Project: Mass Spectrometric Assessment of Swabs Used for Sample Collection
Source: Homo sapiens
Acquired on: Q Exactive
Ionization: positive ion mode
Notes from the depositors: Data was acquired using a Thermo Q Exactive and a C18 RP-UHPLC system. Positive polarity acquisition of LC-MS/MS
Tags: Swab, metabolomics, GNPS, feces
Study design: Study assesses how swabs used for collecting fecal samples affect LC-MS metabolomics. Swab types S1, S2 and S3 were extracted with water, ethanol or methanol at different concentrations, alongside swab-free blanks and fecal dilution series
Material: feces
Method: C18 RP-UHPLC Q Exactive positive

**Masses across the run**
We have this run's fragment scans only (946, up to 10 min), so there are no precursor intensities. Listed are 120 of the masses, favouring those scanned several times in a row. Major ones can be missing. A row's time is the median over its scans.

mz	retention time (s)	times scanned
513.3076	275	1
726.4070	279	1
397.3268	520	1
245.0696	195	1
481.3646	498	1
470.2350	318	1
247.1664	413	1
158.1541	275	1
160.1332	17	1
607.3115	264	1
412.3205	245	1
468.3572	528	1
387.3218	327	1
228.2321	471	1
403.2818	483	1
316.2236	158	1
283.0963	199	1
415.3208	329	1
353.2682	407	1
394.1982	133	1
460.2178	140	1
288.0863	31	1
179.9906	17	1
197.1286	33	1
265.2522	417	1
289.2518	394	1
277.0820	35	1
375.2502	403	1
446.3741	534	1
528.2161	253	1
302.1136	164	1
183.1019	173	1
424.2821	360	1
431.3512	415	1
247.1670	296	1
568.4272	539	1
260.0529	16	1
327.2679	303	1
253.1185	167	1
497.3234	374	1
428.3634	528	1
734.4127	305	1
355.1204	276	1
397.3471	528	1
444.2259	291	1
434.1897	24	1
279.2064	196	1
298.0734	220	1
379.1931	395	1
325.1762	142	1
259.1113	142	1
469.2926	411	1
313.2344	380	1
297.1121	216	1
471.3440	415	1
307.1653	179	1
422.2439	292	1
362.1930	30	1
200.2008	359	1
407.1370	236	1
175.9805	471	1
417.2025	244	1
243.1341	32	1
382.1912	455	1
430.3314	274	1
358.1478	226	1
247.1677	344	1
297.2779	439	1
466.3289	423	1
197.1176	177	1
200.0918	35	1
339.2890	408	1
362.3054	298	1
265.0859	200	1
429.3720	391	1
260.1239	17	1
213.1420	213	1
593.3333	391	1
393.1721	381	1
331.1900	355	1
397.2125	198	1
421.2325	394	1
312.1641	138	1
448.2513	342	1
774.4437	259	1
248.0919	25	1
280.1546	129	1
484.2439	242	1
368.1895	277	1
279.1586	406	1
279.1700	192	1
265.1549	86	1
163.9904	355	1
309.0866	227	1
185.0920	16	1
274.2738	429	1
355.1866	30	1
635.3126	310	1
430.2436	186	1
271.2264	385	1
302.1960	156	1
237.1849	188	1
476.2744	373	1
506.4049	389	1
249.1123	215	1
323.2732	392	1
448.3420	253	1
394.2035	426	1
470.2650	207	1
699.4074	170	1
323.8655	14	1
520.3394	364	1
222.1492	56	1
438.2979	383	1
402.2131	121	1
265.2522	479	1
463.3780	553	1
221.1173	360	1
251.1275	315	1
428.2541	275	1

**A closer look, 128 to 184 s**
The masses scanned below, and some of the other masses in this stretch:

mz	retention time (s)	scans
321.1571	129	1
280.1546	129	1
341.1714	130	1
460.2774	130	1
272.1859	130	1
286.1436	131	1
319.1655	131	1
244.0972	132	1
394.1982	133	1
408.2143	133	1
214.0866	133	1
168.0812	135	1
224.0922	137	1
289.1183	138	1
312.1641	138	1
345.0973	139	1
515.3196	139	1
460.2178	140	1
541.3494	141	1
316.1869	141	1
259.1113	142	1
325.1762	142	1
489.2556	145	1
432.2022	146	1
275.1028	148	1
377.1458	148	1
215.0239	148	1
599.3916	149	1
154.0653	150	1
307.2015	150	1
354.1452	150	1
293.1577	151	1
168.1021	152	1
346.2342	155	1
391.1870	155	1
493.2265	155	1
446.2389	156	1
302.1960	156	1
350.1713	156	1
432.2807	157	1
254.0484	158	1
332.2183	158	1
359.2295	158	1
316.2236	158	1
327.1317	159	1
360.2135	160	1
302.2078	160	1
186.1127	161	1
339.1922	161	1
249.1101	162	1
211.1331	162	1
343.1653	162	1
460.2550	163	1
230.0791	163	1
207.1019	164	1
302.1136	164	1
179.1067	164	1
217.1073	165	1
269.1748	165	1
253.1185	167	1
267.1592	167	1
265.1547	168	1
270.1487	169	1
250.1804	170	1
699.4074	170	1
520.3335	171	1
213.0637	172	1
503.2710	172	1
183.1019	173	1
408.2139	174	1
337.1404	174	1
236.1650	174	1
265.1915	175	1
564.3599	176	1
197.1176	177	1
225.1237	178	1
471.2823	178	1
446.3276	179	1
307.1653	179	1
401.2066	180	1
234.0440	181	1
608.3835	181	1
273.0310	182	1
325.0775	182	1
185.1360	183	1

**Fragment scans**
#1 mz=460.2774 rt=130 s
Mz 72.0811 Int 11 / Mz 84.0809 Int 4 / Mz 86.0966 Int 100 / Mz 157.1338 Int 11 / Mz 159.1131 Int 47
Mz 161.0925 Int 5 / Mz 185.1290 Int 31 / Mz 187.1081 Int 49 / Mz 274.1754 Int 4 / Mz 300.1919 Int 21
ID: Ion C20H38N5O7+, likely [M+H]+ of C20H37N5O7; structure open. (p = 0.96).
Chance of each structure for C20H37N5O7 [M+H]+:
  CCC(C)C(NC(=O)C(NC(=O)C(N)CO)C(C)C)C(=O)NC(C)C(=O)NC(C)C(=O)O (in silico) (0.11)
  other (0.89)
Assigned peaks:
  300.1919: C14H26N3O4+
  274.1754: C12H24N3O4+
  187.1081: C8H15N2O3+
  185.1290: C9H17N2O2+
  161.0925: C6H13N2O3+
  159.1131: C7H15N2O2+
  157.1338: C8H17N2O+
  86.0966: C5H12N+
  84.0809: C5H10N+
  72.0811: C4H10N+

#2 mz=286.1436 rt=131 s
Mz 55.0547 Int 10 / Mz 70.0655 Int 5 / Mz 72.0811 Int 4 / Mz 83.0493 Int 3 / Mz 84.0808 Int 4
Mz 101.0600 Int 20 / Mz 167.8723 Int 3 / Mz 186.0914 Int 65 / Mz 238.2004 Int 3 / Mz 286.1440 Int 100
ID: The ion is C17H20NO3+. (p = 1.00).
Assigned peaks:
  286.1440: C17H20NO3+ precursor
  186.0914: C12H12NO+
  101.0600: C5H9O2+
  84.0808: C5H10N+
  83.0493: C5H7O+
  72.0811: C4H10N+
  70.0655: C4H8N+
  55.0547: C4H7+

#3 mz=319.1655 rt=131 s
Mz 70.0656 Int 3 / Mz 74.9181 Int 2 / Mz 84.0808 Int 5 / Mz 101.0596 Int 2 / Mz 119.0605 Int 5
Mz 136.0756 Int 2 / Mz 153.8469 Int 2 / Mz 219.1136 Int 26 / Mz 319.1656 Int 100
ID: Ion formula probably C17H23N2O4+. This spectrum alone may not be enough to confirm it. (p = 0.62).
Assigned peaks:
  319.1656: C17H23N2O4+ precursor
  219.1136: C12H15N2O2+
  136.0756: C8H10NO+
  119.0605: C7H7N2+
  101.0596: C5H9O2+
  84.0808: C5H10N+
  70.0656: C4H8N+

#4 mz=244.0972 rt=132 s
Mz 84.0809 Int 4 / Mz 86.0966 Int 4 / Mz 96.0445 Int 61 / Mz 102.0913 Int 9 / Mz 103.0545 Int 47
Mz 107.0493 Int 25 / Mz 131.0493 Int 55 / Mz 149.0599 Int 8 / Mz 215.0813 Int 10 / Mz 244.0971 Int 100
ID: The ion is C14H14NO3+. (p = 0.94).
Assigned peaks:
  244.0971: C14H14NO3+ precursor
  149.0599: C9H9O2+ loss of C5H5NO
  131.0493: C9H7O+
  107.0493: C7H7O+
  103.0545: C8H7+
  96.0445: C5H6NO+

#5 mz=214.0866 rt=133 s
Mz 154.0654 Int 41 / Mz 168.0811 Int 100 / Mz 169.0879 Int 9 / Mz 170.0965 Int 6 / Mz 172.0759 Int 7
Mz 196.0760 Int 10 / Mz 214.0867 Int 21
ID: Ion C13H12NO2+, likely [M+H]+ of C13H11NO2; structure open. (p = 0.93).
Chance of each structure for C13H11NO2 [M+H]+:
  5-(1H-indol-3-yl)penta-2,4-dienoic acid, O=C(O)C=CC=Cc1c[nH]c2ccccc12 (0.07)
  2-(3H-pyrrolo[1,2-a]indol-3-yl)acetic acid, O=C(O)CC1C=Cn2c1cc1ccccc12 (0.05)
  other (0.88)
Assigned peaks:
  214.0867: C13H12NO2+ precursor
  196.0760: C13H10NO+ loss of H2O
  172.0759: C11H10NO+ loss of C2H2O
  170.0965: C12H12N+ loss of CO2
  168.0811: C12H10N+ loss of CH2O2
  154.0654: C11H8N+ loss of C2H4O2

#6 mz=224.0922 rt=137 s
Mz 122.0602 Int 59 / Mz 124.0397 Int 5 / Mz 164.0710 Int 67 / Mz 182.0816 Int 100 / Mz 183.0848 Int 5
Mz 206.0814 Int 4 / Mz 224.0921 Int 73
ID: Ion C11H14NO4+, likely [M+H]+ of C11H13NO4; structure open. (p = 0.97).
Chance of each structure for C11H13NO4 [M+H]+:
  3-(3-acetamido-4-hydroxyphenyl)propanoic acid, CC(=O)Nc1cc(CCC(=O)O)ccc1O (0.26)
  other (0.74)
Assigned peaks:
  224.0921: C11H14NO4+ precursor
  206.0814: C11H12NO3+ loss of H2O
  182.0816: C9H12NO3+ loss of C2H2O
  164.0710: C9H10NO2+ loss of C2H4O2
  124.0397: C6H6NO2+
  122.0602: C7H8NO+

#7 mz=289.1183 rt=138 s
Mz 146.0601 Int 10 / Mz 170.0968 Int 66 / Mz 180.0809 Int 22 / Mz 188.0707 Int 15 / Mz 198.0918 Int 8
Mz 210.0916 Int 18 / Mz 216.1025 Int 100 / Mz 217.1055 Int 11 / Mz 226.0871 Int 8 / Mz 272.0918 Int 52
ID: The ion is C15H17N2O4+. (p = 0.92).
Assigned peaks:
  272.0918: C15H14NO4+ loss of NH3
  226.0871: C14H12NO2+ loss of CH5NO2
  216.1025: C13H14NO2+ loss of C2H3NO2
  210.0916: C14H12NO+ loss of CH5NO3
  198.0918: C13H12NO+ loss of C2H5NO3
  188.0707: C11H10NO2+
  180.0809: C13H10N+
  170.0968: C12H12N+
  146.0601: C9H8NO+

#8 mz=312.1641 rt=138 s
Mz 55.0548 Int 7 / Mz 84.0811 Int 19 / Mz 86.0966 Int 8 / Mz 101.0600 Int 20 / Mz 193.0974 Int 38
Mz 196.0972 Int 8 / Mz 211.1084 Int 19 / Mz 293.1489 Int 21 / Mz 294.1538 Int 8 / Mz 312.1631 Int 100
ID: By mass alone: 86.0966 C5H12N+, 84.0811 C5H10N+, 55.0548 C4H7+. Commonly read as 86.0966 (leucine or isoleucine immonium), 84.0811 (lysine or pipecolate immonium), though other structures fit.

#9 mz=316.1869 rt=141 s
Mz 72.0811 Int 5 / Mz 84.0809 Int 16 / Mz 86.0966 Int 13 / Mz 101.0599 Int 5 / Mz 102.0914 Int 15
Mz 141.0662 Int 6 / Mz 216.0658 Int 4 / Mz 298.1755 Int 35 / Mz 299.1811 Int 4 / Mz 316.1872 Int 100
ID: The ion is C14H26N3O5+. (p = 0.98).
Assigned peaks:
  316.1872: C14H26N3O5+ precursor
  298.1755: C14H24N3O4+ loss of H2O
  141.0662: C6H9N2O2+
  102.0914: C5H12NO+
  101.0599: C5H9O2+
  86.0966: C5H12N+
  84.0809: C5H10N+
  72.0811: C4H10N+

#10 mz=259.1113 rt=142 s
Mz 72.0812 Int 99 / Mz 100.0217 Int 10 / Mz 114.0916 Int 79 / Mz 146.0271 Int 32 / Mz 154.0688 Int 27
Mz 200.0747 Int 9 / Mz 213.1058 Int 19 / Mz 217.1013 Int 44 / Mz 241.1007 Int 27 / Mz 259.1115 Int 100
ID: Ion C11H19N2O3S+, likely [M+H]+ of C11H18N2O3S; structure open. (p = 0.75).
Assigned peaks:
  259.1115: C11H19N2O3S+ precursor
  241.1007: C11H17N2O2S+ loss of H2O
  217.1013: C9H17N2O2S+ loss of C2H2O
  213.1058: C10H17N2OS+ loss of CH2O2
  200.0747: C9H14NO2S+ loss of C2H5NO
  154.0688: C8H12NS+
  146.0271: C5H8NO2S+
  114.0916: C6H12NO+
  100.0217: C4H6NS+
  72.0812: C4H10N+

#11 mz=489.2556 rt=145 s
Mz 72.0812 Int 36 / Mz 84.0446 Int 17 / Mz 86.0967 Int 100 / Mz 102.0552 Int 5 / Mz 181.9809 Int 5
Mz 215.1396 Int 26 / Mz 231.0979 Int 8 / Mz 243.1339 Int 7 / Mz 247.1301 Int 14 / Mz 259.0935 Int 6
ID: Ion C21H37N4O9+, likely [M+H]+ of C21H36N4O9; structure open. A better scan would help confirm this. (p = 0.92).
Assigned peaks:
  259.0935: C10H15N2O6+
  247.1301: C10H19N2O5+
  243.1339: C11H19N2O4+
  231.0979: C9H15N2O5+
  215.1396: C10H19N2O3+
  102.0552: C4H8NO2+
  86.0967: C5H12N+
  84.0446: C4H6NO+
  72.0812: C4H10N+

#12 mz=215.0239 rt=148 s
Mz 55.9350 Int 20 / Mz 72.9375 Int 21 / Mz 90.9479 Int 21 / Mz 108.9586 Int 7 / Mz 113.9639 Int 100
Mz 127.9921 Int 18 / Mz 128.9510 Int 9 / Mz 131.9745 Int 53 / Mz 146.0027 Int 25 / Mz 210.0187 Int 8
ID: Likely inorganic or metal-containing ion. (p = 0.80)

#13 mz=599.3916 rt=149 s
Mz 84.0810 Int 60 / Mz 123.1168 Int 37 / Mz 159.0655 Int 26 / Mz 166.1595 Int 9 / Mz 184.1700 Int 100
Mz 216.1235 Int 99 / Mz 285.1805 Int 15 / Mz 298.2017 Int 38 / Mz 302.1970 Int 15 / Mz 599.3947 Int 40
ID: Ion formula probably C31H55N2O9+. (p = 0.67).
Assigned peaks:
  599.3947: C31H55N2O9+ precursor
  302.1970: C15H28NO5+
  298.2017: C16H28NO4+
  285.1805: C14H25N2O4+
  216.1235: C10H18NO4+
  184.1700: C11H22NO+
  166.1595: C11H20N+
  159.0655: C7H11O4+
  123.1168: C9H15+
  84.0810: C5H10N+

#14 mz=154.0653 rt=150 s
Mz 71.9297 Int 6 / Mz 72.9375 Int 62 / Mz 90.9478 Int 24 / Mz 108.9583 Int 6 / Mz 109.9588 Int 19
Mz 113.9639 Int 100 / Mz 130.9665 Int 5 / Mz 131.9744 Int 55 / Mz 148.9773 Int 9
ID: Ion formula probably C11H8N+. Possibly formed in the source. Some main peaks are unassigned, so the spectrum may be mixed.

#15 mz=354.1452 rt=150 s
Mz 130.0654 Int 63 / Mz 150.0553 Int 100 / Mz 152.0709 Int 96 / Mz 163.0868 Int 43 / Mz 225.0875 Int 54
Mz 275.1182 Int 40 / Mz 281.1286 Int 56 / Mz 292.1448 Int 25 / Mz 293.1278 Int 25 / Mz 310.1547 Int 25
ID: Ion C19H20N3O4+, likely [M+H]+ of C19H19N3O4; structure open. (p = 0.87).
Chance of each structure for C19H19N3O4 [M+H]+:
  Cc1ncc(CO)c(C2NC(C(=O)O)Cc3c2[nH]c2ccccc32)c1O (0.46)
  Cc1ncc(CO)c(C=NC(Cc2c[nH]c3ccccc23)C(=O)O)c1O (0.09)
  O=C(O)C1=CC(=CC=NC(Cc2c[nH]c3ccccc23)C(=O)O)CCN1 (0.03)
  other (0.42)
Assigned peaks:
  310.1547: C18H20N3O2+ loss of CO2
  293.1278: C18H17N2O2+ loss of CH3NO2
  292.1448: C18H18N3O+ loss of CH2O3
  281.1286: C17H17N2O2+ loss of C2H3NO2
  275.1182: C18H15N2O+ loss of CH5NO3
  225.0875: C10H13N2O4+
  163.0868: C9H11N2O+
  152.0709: C8H10NO2+
  150.0553: C8H8NO2+
  130.0654: C9H8N+

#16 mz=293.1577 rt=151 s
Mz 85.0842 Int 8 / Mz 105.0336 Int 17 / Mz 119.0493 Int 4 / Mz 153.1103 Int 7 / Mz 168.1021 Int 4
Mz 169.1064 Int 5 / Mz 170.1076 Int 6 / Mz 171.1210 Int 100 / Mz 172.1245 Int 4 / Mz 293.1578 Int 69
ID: Ranked ion formulas (unconfirmed): C17H25O2S+ 0.12.

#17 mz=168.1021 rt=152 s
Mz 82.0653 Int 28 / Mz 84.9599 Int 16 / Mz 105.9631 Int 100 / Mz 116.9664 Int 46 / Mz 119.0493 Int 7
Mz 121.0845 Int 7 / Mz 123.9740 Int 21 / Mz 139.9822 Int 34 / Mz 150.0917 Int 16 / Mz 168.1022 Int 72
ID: Ion formula probably C9H14NO2+. Some main peaks are unassigned, so the spectrum may be mixed.

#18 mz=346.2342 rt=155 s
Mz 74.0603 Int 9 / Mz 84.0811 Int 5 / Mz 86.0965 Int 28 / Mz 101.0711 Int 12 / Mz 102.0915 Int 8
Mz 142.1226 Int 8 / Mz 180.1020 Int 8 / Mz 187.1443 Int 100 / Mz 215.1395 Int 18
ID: [M+H]+ of C16H31N3O5; a weak lead is Thr-Ile-Leu, CCC(C)C(NC(=O)C(N)C(C)O)C(=O)NC(CC(C)C)C(=O)O or something close to it. (p = 0.51).
Chance of each structure for C16H31N3O5 [M+H]+:
  Thr-Ile-Leu, CCC(C)C(NC(=O)C(N)C(C)O)C(=O)NC(CC(C)C)C(=O)O (0.09)
  Thr-Ile-Ile, CCC(C)C(NC(=O)C(NC(=O)C(N)C(C)O)C(C)CC)C(=O)O (0.05)
  Thr-Leu-Leu, CC(C)CC(NC(=O)C(CC(C)C)NC(=O)C(N)C(C)O)C(=O)O (0.05)
  Thr-Leu-Ile, CCC(C)C(NC(=O)C(CC(C)C)NC(=O)C(N)C(C)O)C(=O)O (0.04)
  other (0.77)
Assigned peaks:
  215.1395: C10H19N2O3+
  187.1443: C9H19N2O2+
  180.1020: C10H14NO2+
  142.1226: C8H16NO+
  102.0915: C5H12NO+
  101.0711: C4H9N2O+
  86.0965: C5H12N+
  84.0811: C5H10N+
  74.0603: C3H8NO+

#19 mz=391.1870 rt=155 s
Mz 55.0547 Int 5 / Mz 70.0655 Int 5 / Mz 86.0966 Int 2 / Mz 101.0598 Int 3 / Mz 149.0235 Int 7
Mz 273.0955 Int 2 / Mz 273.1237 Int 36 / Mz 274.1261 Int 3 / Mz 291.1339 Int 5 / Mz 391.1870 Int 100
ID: Ranked ion formulas (unconfirmed): C20H27N2O6+ 0.21. By mass alone: 86.0966 C5H12N+, 70.0655 C4H8N+, 55.0547 C4H7+. Commonly read as 70.0655 (proline immonium), though other structures fit.

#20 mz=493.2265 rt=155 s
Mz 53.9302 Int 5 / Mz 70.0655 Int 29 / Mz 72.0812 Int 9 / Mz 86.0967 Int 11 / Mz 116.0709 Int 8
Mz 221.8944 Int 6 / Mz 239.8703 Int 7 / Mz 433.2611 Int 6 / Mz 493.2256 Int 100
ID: By mass alone: 116.0709 C5H10NO2+, 86.0967 C5H12N+, 72.0812 C4H10N+, 70.0655 C4H8N+. Commonly read as 86.0967 (leucine or isoleucine immonium), 70.0655 (proline immonium), though other structures fit.

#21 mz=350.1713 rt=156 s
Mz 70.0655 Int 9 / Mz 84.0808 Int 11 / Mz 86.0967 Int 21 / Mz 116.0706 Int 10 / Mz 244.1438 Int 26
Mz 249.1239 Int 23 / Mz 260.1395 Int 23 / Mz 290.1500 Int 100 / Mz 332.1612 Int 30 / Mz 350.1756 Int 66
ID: Ranked ion formulas (unconfirmed): C17H24N3O5+ 0.83. If right, neutral C17H23N3O5, [M+H]+. Assuming C17H24N3O5+: assigned ions: 332.1612 C17H22N3O4+, 290.1500 C15H20N3O3+, 260.1395 C14H18N3O2+, 249.1239 C13H17N2O3+, 244.1438 C14H18N3O+, 116.0706 C5H10NO2+, 86.0967 C5H12N+, 84.0808 C5H10N+, 70.0655 C4H8N+. Losses from the precursor: H2O to 332.1612, C2H4O2 to 290.1500.

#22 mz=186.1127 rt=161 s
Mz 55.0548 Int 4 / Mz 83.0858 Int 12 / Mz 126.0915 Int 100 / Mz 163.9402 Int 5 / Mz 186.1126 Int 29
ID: Ion C9H16NO3+, likely [M+H]+ of C9H15NO3; structure open. (p = 0.94).
Assigned peaks:
  186.1126: C9H16NO3+ precursor
  126.0915: C7H12NO+ loss of C2H4O2
  83.0858: C6H11+
  55.0548: C4H7+

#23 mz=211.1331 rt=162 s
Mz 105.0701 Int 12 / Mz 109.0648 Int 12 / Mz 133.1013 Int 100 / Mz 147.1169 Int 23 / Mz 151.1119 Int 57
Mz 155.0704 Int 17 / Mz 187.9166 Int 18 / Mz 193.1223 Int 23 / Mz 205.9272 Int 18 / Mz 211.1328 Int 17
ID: Neutral formula C12H18O3 ([M+H]+); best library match Jasmonic acid, SMILES CCC=CCC1C(=O)CCC1CC(=O)O.
Assigned peaks:
  211.1328: C12H19O3+ precursor
  193.1223: C12H17O2+ loss of H2O
  155.0704: C8H11O3+ (piece *CC1C(=O)CCC1CC(=O)O)
  151.1119: C10H15O+ (piece *C1CCC(=O)C1CC=CCC)
  147.1169: C11H15+ loss of CH2O2 + H2O
  133.1013: C10H13+ loss of C2H6O3
  109.0648: C7H9O+
  105.0701: C8H9+

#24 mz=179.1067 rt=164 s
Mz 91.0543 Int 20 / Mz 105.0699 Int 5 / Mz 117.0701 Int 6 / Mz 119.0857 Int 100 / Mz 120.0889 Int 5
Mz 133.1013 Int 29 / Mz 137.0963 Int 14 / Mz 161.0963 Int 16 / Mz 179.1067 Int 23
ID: Level 3: related to the [M+H-H2O]+ ion of 3-hydroxy-4,6-nonadienoic acid, CCC=CC=CC(O)CC(=O)O, with +C2H2 (+26.0157 Da). Ion formula C11H15O2+. Probably C2H2 more (two carbons and a double bond); the site is not known. The formula is firmer than the structure.
Assigned peaks:
  179.1067: C11H15O2+ precursor
  161.0963: C11H13O+ loss of H2O
  137.0963: C9H13O+ loss of C2H2O
  133.1013: C10H13+ loss of CH2O2
  119.0857: C9H11+ loss of C2H4O2
  117.0701: C9H9+ loss of C2H6O2
  105.0699: C8H9+ loss of C3H6O2
  91.0543: C7H7+ loss of C4H8O2

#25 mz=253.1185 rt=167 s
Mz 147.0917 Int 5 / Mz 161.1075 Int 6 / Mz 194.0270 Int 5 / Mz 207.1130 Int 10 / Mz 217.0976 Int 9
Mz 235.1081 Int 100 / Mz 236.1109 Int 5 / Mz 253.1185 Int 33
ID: Ion C12H17N2O4+, likely [M+H]+ of C12H16N2O4; structure open. (p = 0.97).
Chance of each structure for C12H16N2O4 [M+H]+:
  3-ethyl-2,5-pyrazinedipropanoic acid, CCc1nc(CCC(=O)O)cnc1CCC(=O)O (0.32)
  Cc1nc(CCC(=O)O)c(C)nc1CCC(=O)O (0.13)
  OCC1Cc2nc3c(nc2CO1)C(CO)OCC3 (0.05)
  other (0.50)
Assigned peaks:
  253.1185: C12H17N2O4+ precursor
  235.1081: C12H15N2O3+ loss of H2O
  217.0976: C12H13N2O2+ loss of 2 H2O
  207.1130: C11H15N2O2+ loss of CH2O2
  161.1075: C10H13N2+ loss of C2H4O4
  147.0917: C9H11N2+

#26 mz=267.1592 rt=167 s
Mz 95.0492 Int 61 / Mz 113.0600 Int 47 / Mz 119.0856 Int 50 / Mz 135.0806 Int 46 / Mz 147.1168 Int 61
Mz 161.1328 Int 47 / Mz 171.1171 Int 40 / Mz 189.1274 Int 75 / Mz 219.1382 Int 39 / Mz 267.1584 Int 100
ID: Ion C15H23O4+, likely [M+H]+ of C15H22O4; structure open. (p = 0.90).
Assigned peaks:
  267.1584: C15H23O4+ precursor
  219.1382: C14H19O2+ loss of CH4O2
  189.1274: C13H17O+ loss of C2H6O3
  171.1171: C13H15+
  161.1328: C12H17+
  147.1168: C11H15+
  135.0806: C9H11O+
  119.0856: C9H11+
  113.0600: C6H9O2+
  95.0492: C6H7O+

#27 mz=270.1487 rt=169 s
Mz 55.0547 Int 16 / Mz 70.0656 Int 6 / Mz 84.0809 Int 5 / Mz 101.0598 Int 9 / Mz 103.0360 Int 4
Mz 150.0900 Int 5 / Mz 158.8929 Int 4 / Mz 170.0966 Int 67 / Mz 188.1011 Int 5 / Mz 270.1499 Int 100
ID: Ion C17H20NO2+, likely [M]+ of C17H20NO2; structure open. (p = 0.76).
Chance of each structure for C17H20NO2 [M]+:
  O=C(O)CCCC[n+]1ccc(Cc2ccccc2)cc1 (in silico) (0.09)
  O=C(O)CCCC[n+]1cccc(Cc2ccccc2)c1 (in silico) (0.08)
  other (0.83)
Assigned peaks:
  270.1499: C17H20NO2+ precursor
  170.0966: C12H12N+
  101.0598: C5H9O2+
  84.0809: C5H10N+
  70.0656: C4H8N+
  55.0547: C4H7+

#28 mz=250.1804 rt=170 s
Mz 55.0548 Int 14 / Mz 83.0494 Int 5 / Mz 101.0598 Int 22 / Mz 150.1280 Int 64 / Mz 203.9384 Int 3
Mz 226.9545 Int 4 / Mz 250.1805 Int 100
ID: The ion is C15H24NO2+. (p = 1.00).
Assigned peaks:
  250.1805: C15H24NO2+ precursor
  150.1280: C10H16N+
  101.0598: C5H9O2+
  83.0494: C5H7O+
  55.0548: C4H7+

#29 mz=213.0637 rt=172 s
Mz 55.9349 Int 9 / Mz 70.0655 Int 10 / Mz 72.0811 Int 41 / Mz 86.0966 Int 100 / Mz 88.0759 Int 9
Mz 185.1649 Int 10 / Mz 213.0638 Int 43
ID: Ranked ion formulas (unconfirmed): C5H14N2O5P+ 0.10; C6H14ClN2O4+ 0.10. By mass alone: 88.0759 C4H10NO+, 72.0811 C4H10N+, 70.0655 C4H8N+.

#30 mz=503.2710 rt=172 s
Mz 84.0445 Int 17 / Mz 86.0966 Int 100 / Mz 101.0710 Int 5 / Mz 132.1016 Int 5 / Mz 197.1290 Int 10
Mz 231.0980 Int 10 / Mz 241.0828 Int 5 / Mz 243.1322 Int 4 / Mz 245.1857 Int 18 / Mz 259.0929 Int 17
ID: The ion is C22H39N4O9+. (p = 1.00).
Assigned peaks:
  259.0929: C10H15N2O6+
  245.1857: C12H25N2O3+
  241.0828: C10H13N2O5+
  231.0980: C9H15N2O5+
  197.1290: C10H17N2O2+
  132.1016: C6H14NO2+
  101.0710: C4H9N2O+
  86.0966: C5H12N+
  84.0445: C4H6NO+

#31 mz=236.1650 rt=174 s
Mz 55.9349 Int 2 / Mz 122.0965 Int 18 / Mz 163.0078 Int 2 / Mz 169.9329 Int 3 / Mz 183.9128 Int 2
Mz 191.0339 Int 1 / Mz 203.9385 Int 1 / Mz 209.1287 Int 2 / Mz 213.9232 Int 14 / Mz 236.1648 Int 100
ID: By mass alone: 122.0965 C8H12N+.

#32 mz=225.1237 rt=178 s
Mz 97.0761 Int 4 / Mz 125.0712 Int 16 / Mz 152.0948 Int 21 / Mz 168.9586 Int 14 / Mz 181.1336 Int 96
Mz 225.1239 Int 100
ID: Ion C11H17N2O3+, likely [M+H]+ of C11H16N2O3; structure open. (p = 0.71).
Assigned peaks:
  225.1239: C11H17N2O3+ precursor
  181.1336: C10H17N2O+ loss of CO2
  152.0948: C8H12N2O+•
  125.0712: C6H9N2O+
  97.0761: C5H9N2+

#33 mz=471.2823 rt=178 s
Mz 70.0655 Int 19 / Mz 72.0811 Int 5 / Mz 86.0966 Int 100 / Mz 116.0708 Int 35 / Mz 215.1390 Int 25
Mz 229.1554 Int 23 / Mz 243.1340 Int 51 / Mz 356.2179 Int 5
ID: Ion C22H39N4O7+, likely [M+H]+ of C22H38N4O7; structure open. (p = 1.00).
Assigned peaks:
  356.2179: C17H30N3O5+
  243.1340: C11H19N2O4+
  229.1554: C11H21N2O3+
  215.1390: C10H19N2O3+
  116.0708: C5H10NO2+
  86.0966: C5H12N+
  72.0811: C4H10N+
  70.0655: C4H8N+

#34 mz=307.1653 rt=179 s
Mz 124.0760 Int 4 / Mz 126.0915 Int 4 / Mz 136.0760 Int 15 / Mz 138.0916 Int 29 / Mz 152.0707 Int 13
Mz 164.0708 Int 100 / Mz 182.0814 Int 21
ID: The ion is C16H23N2O4+. (p = 0.99).
Assigned peaks:
  182.0814: C9H12NO3+
  164.0708: C9H10NO2+
  152.0707: C8H10NO2+
  138.0916: C8H12NO+
  136.0760: C8H10NO+
  126.0915: C7H12NO+
  124.0760: C7H10NO+

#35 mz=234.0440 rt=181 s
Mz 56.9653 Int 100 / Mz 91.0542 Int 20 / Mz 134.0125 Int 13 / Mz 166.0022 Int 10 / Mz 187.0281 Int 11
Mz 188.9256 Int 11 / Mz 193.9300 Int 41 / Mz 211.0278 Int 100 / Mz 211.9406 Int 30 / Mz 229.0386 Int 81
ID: Probably not a sample metabolite as such: calcium adduct ion, CaC10H12NO3+. (p = 0.85)

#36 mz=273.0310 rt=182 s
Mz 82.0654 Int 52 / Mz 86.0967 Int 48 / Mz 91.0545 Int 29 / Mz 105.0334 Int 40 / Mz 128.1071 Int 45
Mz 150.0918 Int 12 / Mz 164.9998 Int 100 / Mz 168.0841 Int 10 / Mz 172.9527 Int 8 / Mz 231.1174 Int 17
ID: By mass alone: 91.0545 C7H7+, 82.0654 C5H8N+. Commonly read as 91.0545 (benzyl or tropylium), though other structures fit.

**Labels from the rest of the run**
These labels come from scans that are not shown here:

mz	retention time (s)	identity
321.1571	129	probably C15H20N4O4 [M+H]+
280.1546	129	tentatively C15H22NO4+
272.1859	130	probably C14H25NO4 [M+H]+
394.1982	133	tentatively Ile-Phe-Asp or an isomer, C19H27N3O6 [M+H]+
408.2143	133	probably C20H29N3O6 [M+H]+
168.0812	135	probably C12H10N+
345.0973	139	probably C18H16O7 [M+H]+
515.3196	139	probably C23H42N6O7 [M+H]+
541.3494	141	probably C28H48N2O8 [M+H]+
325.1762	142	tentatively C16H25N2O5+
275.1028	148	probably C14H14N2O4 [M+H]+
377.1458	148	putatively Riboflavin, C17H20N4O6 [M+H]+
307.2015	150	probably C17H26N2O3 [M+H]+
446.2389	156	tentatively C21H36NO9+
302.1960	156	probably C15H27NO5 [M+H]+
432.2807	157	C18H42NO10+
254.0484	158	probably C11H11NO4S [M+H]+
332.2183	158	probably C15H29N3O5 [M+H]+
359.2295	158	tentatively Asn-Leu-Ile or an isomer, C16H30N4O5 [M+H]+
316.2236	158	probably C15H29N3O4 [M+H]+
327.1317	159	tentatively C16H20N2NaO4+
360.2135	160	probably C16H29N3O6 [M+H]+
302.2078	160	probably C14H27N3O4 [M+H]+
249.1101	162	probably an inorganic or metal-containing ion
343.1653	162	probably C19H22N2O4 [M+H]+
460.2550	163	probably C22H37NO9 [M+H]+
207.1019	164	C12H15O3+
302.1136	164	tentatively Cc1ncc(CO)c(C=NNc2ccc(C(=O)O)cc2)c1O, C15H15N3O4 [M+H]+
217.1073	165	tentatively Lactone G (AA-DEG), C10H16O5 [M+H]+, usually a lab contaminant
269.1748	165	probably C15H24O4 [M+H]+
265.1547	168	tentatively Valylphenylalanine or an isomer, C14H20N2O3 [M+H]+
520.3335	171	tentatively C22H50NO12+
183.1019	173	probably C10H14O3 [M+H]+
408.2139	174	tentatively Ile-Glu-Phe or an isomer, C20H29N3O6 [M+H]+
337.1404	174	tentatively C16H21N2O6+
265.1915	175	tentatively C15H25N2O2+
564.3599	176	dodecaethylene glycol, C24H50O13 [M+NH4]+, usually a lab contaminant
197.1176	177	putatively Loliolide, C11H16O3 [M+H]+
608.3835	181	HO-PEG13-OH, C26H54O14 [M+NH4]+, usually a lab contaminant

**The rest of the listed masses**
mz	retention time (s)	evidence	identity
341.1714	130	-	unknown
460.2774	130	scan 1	probably C20H37N5O7 [M+H]+
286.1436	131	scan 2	C17H20NO3+
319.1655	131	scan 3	tentatively C17H23N2O4+
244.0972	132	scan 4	C14H14NO3+
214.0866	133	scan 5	probably C13H11NO2 [M+H]+
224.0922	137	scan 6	probably C11H13NO4 [M+H]+
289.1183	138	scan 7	C15H17N2O4+
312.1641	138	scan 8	unknown
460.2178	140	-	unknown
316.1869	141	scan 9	C14H26N3O5+
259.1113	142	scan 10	probably C11H18N2O3S [M+H]+
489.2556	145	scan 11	probably C21H36N4O9 [M+H]+
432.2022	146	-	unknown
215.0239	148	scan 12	probably an inorganic or metal-containing ion
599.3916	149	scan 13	tentatively C31H55N2O9+
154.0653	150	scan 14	tentatively C11H8N+ (the spectrum may be mixed)
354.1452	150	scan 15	probably C19H19N3O4 [M+H]+
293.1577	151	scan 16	unknown
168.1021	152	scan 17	tentatively C9H14NO2+ (the spectrum may be mixed)
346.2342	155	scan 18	tentatively Thr-Ile-Leu or an isomer, C16H31N3O5 [M+H]+
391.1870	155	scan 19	unknown
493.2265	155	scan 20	unknown
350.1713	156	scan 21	unknown
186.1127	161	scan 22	probably C9H15NO3 [M+H]+
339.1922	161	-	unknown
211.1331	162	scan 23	putatively Jasmonic acid, C12H18O3 [M+H]+
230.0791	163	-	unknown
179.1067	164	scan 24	C11H15O2+
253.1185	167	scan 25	probably C12H16N2O4 [M+H]+
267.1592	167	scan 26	probably C15H22O4 [M+H]+
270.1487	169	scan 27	probably C17H20NO2 [M]+
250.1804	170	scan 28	C15H24NO2+
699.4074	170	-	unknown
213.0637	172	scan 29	unknown
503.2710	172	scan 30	C22H39N4O9+
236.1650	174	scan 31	unknown
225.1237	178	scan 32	probably C11H16N2O3 [M+H]+
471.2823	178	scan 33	probably C22H38N4O7 [M+H]+
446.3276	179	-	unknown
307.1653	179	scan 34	C16H23N2O4+
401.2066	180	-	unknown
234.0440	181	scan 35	probably a calcium adduct ion
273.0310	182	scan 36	unknown
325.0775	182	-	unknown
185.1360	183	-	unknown